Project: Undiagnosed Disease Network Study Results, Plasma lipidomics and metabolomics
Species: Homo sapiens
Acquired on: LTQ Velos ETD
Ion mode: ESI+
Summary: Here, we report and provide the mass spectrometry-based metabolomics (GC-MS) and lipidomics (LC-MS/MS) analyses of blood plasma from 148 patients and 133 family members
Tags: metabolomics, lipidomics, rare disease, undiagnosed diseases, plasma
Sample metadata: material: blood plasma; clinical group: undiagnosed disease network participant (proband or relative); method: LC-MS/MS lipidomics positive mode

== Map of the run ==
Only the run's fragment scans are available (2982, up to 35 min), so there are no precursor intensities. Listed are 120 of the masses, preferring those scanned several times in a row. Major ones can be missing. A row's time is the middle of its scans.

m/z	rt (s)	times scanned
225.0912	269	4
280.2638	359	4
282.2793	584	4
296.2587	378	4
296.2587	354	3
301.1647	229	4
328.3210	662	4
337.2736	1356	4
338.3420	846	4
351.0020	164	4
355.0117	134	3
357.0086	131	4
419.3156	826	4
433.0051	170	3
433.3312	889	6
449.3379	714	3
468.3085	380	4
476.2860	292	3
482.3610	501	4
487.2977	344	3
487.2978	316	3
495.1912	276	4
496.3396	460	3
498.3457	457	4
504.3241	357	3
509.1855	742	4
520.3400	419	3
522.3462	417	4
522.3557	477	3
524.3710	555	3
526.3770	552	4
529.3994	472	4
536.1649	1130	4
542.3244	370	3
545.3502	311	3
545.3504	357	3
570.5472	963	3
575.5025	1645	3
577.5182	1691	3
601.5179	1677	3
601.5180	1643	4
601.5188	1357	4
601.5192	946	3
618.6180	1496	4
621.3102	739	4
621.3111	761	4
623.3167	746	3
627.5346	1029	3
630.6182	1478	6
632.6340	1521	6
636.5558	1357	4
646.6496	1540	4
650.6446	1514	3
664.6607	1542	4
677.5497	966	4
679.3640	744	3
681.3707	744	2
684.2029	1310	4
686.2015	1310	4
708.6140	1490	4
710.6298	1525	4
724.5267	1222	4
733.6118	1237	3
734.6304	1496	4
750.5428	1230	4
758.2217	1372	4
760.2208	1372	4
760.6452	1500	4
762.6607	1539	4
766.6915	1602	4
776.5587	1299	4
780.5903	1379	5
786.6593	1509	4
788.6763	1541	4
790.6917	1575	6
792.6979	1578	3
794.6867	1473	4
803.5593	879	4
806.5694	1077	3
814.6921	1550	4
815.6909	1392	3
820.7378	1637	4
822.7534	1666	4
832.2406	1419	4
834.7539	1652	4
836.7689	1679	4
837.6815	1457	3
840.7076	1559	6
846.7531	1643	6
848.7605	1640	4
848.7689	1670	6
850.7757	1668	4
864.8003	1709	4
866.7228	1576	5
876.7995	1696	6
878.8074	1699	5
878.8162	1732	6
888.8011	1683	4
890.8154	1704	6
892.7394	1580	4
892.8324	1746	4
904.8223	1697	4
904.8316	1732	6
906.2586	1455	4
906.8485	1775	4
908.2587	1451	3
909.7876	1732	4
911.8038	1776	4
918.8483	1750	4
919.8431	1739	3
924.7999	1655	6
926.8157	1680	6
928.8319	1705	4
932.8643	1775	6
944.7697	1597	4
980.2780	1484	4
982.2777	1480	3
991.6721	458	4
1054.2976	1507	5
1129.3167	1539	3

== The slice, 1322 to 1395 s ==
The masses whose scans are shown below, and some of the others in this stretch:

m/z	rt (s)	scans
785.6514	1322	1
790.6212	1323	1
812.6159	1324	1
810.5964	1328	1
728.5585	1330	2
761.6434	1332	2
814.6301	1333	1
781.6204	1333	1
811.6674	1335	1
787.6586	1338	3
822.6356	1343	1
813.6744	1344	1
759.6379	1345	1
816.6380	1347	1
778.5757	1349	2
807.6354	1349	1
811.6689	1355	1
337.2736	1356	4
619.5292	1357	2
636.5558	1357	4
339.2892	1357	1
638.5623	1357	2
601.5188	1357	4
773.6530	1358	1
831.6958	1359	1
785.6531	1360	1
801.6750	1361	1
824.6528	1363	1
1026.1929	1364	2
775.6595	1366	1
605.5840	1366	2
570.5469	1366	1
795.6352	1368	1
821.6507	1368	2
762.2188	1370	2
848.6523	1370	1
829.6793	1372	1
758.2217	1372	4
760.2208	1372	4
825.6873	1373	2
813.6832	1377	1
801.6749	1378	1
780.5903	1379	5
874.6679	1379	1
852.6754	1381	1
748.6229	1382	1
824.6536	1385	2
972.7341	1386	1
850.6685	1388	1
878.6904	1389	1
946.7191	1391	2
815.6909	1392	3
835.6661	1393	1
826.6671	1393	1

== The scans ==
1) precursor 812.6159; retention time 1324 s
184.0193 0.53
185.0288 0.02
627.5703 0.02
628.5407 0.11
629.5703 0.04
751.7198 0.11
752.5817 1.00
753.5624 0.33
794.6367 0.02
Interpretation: Ion formula C46H87NO8P+; adduct and structure open. A better scan would help confirm this. Much of the strong signal is not assigned to this ion.

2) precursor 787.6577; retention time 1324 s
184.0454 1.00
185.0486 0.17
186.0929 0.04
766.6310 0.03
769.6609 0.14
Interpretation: Ion formula probably C45H90N2O6P+. What was isolated is the M+2 isotope of that ion.

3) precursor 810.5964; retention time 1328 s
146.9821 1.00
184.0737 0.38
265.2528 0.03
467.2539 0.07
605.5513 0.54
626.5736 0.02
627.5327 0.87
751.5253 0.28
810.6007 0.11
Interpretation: Ion formula probably C44H86NNaO8P+. A better scan would help confirm this.
Peak formulas, by exact mass:
810.6007 precursor
751.5253 C41H77NaO8P+ (loss of C3H9N)
467.2539 C23H41NaO6P+
146.9821 C2H5NaO4P+

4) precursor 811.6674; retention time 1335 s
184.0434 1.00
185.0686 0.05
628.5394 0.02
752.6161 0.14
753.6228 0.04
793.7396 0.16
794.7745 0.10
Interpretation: Ion formula probably C45H93N2NaO6P+. A better scan would help confirm this.

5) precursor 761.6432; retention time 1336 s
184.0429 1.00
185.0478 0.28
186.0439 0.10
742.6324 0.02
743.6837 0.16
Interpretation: Tentatively the lipid SM 38:1;O2 (C43H87N2O6P, [M+H]+). What was isolated is the M+2 isotope of that ion.

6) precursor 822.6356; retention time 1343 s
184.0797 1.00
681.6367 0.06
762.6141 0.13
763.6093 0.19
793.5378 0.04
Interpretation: Ion formula probably C48H89NO7P+. A better scan would help confirm this. Much of the strong signal is not assigned to this ion.

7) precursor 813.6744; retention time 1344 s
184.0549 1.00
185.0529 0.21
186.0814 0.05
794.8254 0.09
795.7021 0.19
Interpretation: Ion formula probably C47H92N2O6P+. What was isolated is the M+2 isotope of that ion.

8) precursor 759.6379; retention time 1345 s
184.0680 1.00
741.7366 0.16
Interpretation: Ion formula C43H88N2O6P+; adduct and structure open. A better scan would help confirm this.

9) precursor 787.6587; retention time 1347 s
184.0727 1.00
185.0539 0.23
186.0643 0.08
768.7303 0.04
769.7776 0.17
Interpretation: Tentatively the lipid SM 40:2;O2 (C45H89N2O6P, [M+H]+). What was isolated is the M+2 isotope of that ion.

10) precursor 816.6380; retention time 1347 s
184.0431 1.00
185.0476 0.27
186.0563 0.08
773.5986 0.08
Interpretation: Ion formula probably C46H89NO8P+. What was isolated is the M+2 isotope of that ion.

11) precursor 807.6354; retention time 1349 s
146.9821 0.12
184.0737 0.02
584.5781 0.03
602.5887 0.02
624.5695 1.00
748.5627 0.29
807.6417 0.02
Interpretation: Tentatively the lipid SM 40:2;O2 (C45H89N2O6P, [M+Na]+).
Peak formulas, by exact mass:
807.6417 precursor
748.5627 C42H80NNaO6P+ (loss of C3H9N)
146.9821 C2H5NaO4P+

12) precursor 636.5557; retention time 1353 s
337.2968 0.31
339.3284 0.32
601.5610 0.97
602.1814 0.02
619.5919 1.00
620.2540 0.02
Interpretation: Ion formula probably C39H74NO5+. A better scan would help confirm this. Much of the strong signal is not assigned to this ion.

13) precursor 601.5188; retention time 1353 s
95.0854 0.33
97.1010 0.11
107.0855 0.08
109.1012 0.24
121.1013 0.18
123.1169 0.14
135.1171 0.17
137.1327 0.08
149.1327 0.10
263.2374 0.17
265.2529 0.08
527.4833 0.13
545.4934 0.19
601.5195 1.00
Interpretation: Ion formula probably C39H69O4+.
Peak formulas, by exact mass:
601.5195 precursor
545.4934 C36H65O3+ (loss of C3H4O)
527.4833 C36H63O2+ (loss of C3H6O2)
265.2529 C18H33O+
263.2374 C18H31O+
149.1327 C11H17+
137.1327 C10H17+
135.1171 C10H15+
123.1169 C9H15+
121.1013 C9H13+
109.1012 C8H13+
107.0855 C8H11+
97.1010 C7H13+
95.0854 C7H11+

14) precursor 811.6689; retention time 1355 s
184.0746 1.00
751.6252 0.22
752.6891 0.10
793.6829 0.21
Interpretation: Lipid: SM 42:3;O2 (C47H91N2O6P, [M+H]+). Only the total of carbons and double bonds is known.
Peak formulas, by exact mass:
751.6252 C45H86NO5P+•

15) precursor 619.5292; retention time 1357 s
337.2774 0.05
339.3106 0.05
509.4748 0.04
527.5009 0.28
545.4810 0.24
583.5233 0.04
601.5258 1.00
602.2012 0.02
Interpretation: Ion formula C39H71O5+; adduct and structure open. A better scan would help confirm this.

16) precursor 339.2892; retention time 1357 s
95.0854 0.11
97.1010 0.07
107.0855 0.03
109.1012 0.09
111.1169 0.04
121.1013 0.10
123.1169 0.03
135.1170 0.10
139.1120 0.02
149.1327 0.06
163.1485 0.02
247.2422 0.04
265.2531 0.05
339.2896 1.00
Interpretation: Ion formula C21H39O3+; adduct and structure open.
Peak formulas, by exact mass:
339.2896 precursor
265.2531 C18H33O+ (loss of C3H6O2)
247.2422 C18H31+ (loss of C3H8O3)
163.1485 C12H19+
149.1327 C11H17+
139.1120 C9H15O+
135.1170 C10H15+
123.1169 C9H15+
121.1013 C9H13+
111.1169 C8H15+
109.1012 C8H13+
107.0855 C8H11+
97.1010 C7H13+
95.0854 C7H11+

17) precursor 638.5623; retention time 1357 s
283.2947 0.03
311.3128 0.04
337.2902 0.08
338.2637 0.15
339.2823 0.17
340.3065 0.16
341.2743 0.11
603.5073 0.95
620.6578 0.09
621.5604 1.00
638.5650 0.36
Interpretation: Ion formula probably C39H74NO5+. What was isolated is the M+2 isotope of that ion.

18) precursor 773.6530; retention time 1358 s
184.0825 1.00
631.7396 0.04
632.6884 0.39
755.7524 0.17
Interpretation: Ion formula probably C44H90N2O6P+. A better scan would help confirm this.

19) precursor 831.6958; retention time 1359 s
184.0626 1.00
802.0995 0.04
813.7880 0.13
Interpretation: Ion formula probably C47H96N2O7P+. Another ion of the same compound would help confirm this.
Peak formulas, by exact mass:
184.0626 C11H8N2O+•

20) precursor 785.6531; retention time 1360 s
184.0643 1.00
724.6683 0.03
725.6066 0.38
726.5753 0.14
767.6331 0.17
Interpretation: Likely the lipid SM 40:2;O2 (C45H89N2O6P, [M+H]+).

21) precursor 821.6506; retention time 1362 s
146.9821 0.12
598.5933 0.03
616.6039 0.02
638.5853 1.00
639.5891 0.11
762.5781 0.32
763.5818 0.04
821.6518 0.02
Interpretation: Likely formula C46H91N2O6P ([M+Na]+, ion C46H91N2NaO6P+). Likely class: Sphingolipids.
Peak formulas, by exact mass:
821.6518 precursor
762.5781 C43H82NNaO6P+ (loss of C3H9N)
146.9821 C2H5NaO4P+

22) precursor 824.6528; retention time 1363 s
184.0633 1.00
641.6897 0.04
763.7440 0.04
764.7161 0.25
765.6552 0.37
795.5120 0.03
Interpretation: Ion formula probably C48H91NO7P+. A better scan would help confirm this.

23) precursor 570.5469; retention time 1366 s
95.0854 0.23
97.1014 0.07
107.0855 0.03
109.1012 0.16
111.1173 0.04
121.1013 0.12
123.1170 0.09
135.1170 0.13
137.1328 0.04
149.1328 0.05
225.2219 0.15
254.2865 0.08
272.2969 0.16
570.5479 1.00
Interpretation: Ion formula probably C35H72NO4+. A better scan would help confirm this.
Peak formulas, by exact mass:
570.5479 precursor
225.2219 C15H29O+
149.1328 C11H17+
137.1328 C10H17+
135.1170 C10H15+
123.1170 C9H15+
121.1013 C9H13+
111.1173 C8H15+
109.1012 C8H13+
107.0855 C8H11+
97.1014 C7H13+
95.0854 C7H11+

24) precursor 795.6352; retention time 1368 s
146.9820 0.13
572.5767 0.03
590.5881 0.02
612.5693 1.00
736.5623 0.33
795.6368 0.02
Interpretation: Likely formula C44H89N2O6P ([M+Na]+, ion C44H89N2NaO6P+). Likely class: Sphingolipids.
Peak formulas, by exact mass:
795.6368 precursor
736.5623 C41H80NNaO6P+ (loss of C3H9N)
146.9820 C2H5NaO4P+

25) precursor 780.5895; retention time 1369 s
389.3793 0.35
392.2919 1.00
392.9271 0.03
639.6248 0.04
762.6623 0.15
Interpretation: Likely formula C45H82NO7P ([M+H]+, ion C45H83NO7P+). Likely class: Glycerophospholipids.
Peak formulas, by exact mass:
392.2919 C20H43NO4P+
389.3793 C27H49O+

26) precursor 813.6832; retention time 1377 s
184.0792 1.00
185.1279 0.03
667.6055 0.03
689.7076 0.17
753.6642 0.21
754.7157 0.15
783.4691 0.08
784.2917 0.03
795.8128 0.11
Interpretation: Ion formula probably C47H94N2O6P+. Much of the strong signal is not assigned to this ion.

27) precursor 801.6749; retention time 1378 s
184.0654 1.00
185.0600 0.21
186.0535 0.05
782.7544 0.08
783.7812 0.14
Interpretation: Tentatively the lipid SM 41:2;O2 (C46H91N2O6P, [M+H]+). What was isolated is the M+2 isotope of that ion.

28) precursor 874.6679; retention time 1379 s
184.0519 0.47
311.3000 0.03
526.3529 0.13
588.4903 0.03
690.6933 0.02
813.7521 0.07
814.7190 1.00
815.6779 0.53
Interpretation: Ion formula probably C52H93NO7P+. A better scan would help confirm this.

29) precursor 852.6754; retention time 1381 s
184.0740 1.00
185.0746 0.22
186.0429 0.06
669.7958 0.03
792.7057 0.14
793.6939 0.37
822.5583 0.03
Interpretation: Tentatively the lipid PC 42:3 (C50H94NO8P, [M+H-H2O]+). What was isolated is the M+2 isotope of that ion.

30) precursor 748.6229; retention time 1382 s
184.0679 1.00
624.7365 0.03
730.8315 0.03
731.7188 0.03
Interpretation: Ion formula probably C42H87NO7P+. Much of the strong signal is not assigned to this ion.

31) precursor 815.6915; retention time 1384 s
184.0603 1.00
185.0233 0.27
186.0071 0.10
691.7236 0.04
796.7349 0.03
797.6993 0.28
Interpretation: Ion formula probably C47H94N2O6P+. What was isolated is the M+2 isotope of that ion.

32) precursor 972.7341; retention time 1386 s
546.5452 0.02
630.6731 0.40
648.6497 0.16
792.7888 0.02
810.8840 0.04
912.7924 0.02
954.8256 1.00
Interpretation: Ion formula probably C54H102NO13+. A better scan would help confirm this. Much of the strong signal is not assigned to this ion.

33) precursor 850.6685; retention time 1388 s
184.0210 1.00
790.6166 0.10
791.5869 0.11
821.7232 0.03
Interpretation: Ion formula probably C50H93NO7P+. A better scan would help confirm this. Much of the strong signal is not assigned to this ion.

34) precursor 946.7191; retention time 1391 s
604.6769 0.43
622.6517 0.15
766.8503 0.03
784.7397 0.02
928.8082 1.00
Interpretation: Ion formula C52H100NO13+; adduct and structure open. A better scan would help confirm this. Much of the strong signal is not assigned to this ion.

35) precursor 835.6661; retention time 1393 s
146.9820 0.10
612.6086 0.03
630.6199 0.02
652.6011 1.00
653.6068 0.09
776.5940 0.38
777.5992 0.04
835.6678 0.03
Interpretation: [M+Na]+ of SM 42:2;O2, C47H93N2O6P.
Peak formulas, by exact mass:
835.6678 precursor
776.5940 C44H84NNaO6P+ (loss of C3H9N)
146.9820 C2H5NaO4P+

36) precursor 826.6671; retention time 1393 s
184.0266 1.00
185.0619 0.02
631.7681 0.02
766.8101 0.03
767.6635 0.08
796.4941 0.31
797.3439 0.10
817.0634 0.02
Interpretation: Ion formula probably C48H93NO7P+. A better scan would help confirm this.

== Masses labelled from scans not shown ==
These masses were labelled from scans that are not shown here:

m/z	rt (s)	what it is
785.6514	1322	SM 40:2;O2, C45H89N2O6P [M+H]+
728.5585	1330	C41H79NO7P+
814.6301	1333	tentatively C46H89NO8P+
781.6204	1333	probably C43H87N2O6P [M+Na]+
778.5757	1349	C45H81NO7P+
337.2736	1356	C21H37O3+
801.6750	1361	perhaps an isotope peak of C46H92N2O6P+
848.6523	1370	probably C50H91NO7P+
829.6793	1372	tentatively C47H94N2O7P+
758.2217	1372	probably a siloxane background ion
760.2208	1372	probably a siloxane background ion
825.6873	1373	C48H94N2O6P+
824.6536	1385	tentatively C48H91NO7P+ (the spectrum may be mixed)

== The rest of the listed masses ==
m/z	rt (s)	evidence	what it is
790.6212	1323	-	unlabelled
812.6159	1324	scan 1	probably C46H87NO8P+ (the spectrum may be mixed)
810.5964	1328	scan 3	tentatively C44H86NNaO8P+
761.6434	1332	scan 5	perhaps an isotope peak of C43H88N2O6P+
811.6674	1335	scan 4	tentatively C45H93N2NaO6P+
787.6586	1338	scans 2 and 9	perhaps an isotope peak of C45H90N2O6P+
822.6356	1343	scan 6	tentatively C48H89NO7P+ (the spectrum may be mixed)
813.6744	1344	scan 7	perhaps an isotope peak of C47H92N2O6P+
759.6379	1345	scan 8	probably C43H88N2O6P+
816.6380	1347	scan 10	perhaps an isotope peak of C46H89NO8P+
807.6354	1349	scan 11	tentatively SM 40:2;O2, C45H89N2O6P [M+Na]+
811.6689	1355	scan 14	SM 42:3;O2, C47H91N2O6P [M+H]+
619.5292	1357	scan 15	probably C39H71O5+
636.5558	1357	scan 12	tentatively C39H74NO5+ (the spectrum may be mixed)
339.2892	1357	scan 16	C21H39O3+
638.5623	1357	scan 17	perhaps an isotope peak of C39H74NO5+
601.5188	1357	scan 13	tentatively C39H69O4+
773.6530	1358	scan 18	tentatively C44H90N2O6P+
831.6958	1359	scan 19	tentatively C47H96N2O7P+
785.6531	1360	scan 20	likely SM 40:2;O2, C45H89N2O6P [M+H]+
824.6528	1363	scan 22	tentatively C48H91NO7P+
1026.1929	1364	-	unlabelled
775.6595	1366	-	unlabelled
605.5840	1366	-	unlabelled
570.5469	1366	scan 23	tentatively C35H72NO4+
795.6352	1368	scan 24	probably C44H89N2O6P [M+Na]+
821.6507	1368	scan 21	probably C46H91N2O6P [M+Na]+
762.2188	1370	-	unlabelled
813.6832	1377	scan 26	tentatively C47H94N2O6P+ (the spectrum may be mixed)
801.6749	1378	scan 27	perhaps an isotope peak of C46H92N2O6P+
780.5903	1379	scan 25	probably C45H82NO7P [M+H]+
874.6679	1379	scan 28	tentatively C52H93NO7P+
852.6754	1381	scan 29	perhaps an isotope peak of C50H93NO7P+
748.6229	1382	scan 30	tentatively C42H87NO7P+ (the spectrum may be mixed)
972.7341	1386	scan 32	tentatively C54H102NO13+ (the spectrum may be mixed)
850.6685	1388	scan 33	tentatively C50H93NO7P+ (the spectrum may be mixed)
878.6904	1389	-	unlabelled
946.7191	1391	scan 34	probably C52H100NO13+ (the spectrum may be mixed)
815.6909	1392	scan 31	perhaps an isotope peak of C47H94N2O6P+
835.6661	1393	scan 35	SM 42:2;O2, C47H93N2O6P [M+Na]+
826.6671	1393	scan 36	tentatively C48H93NO7P+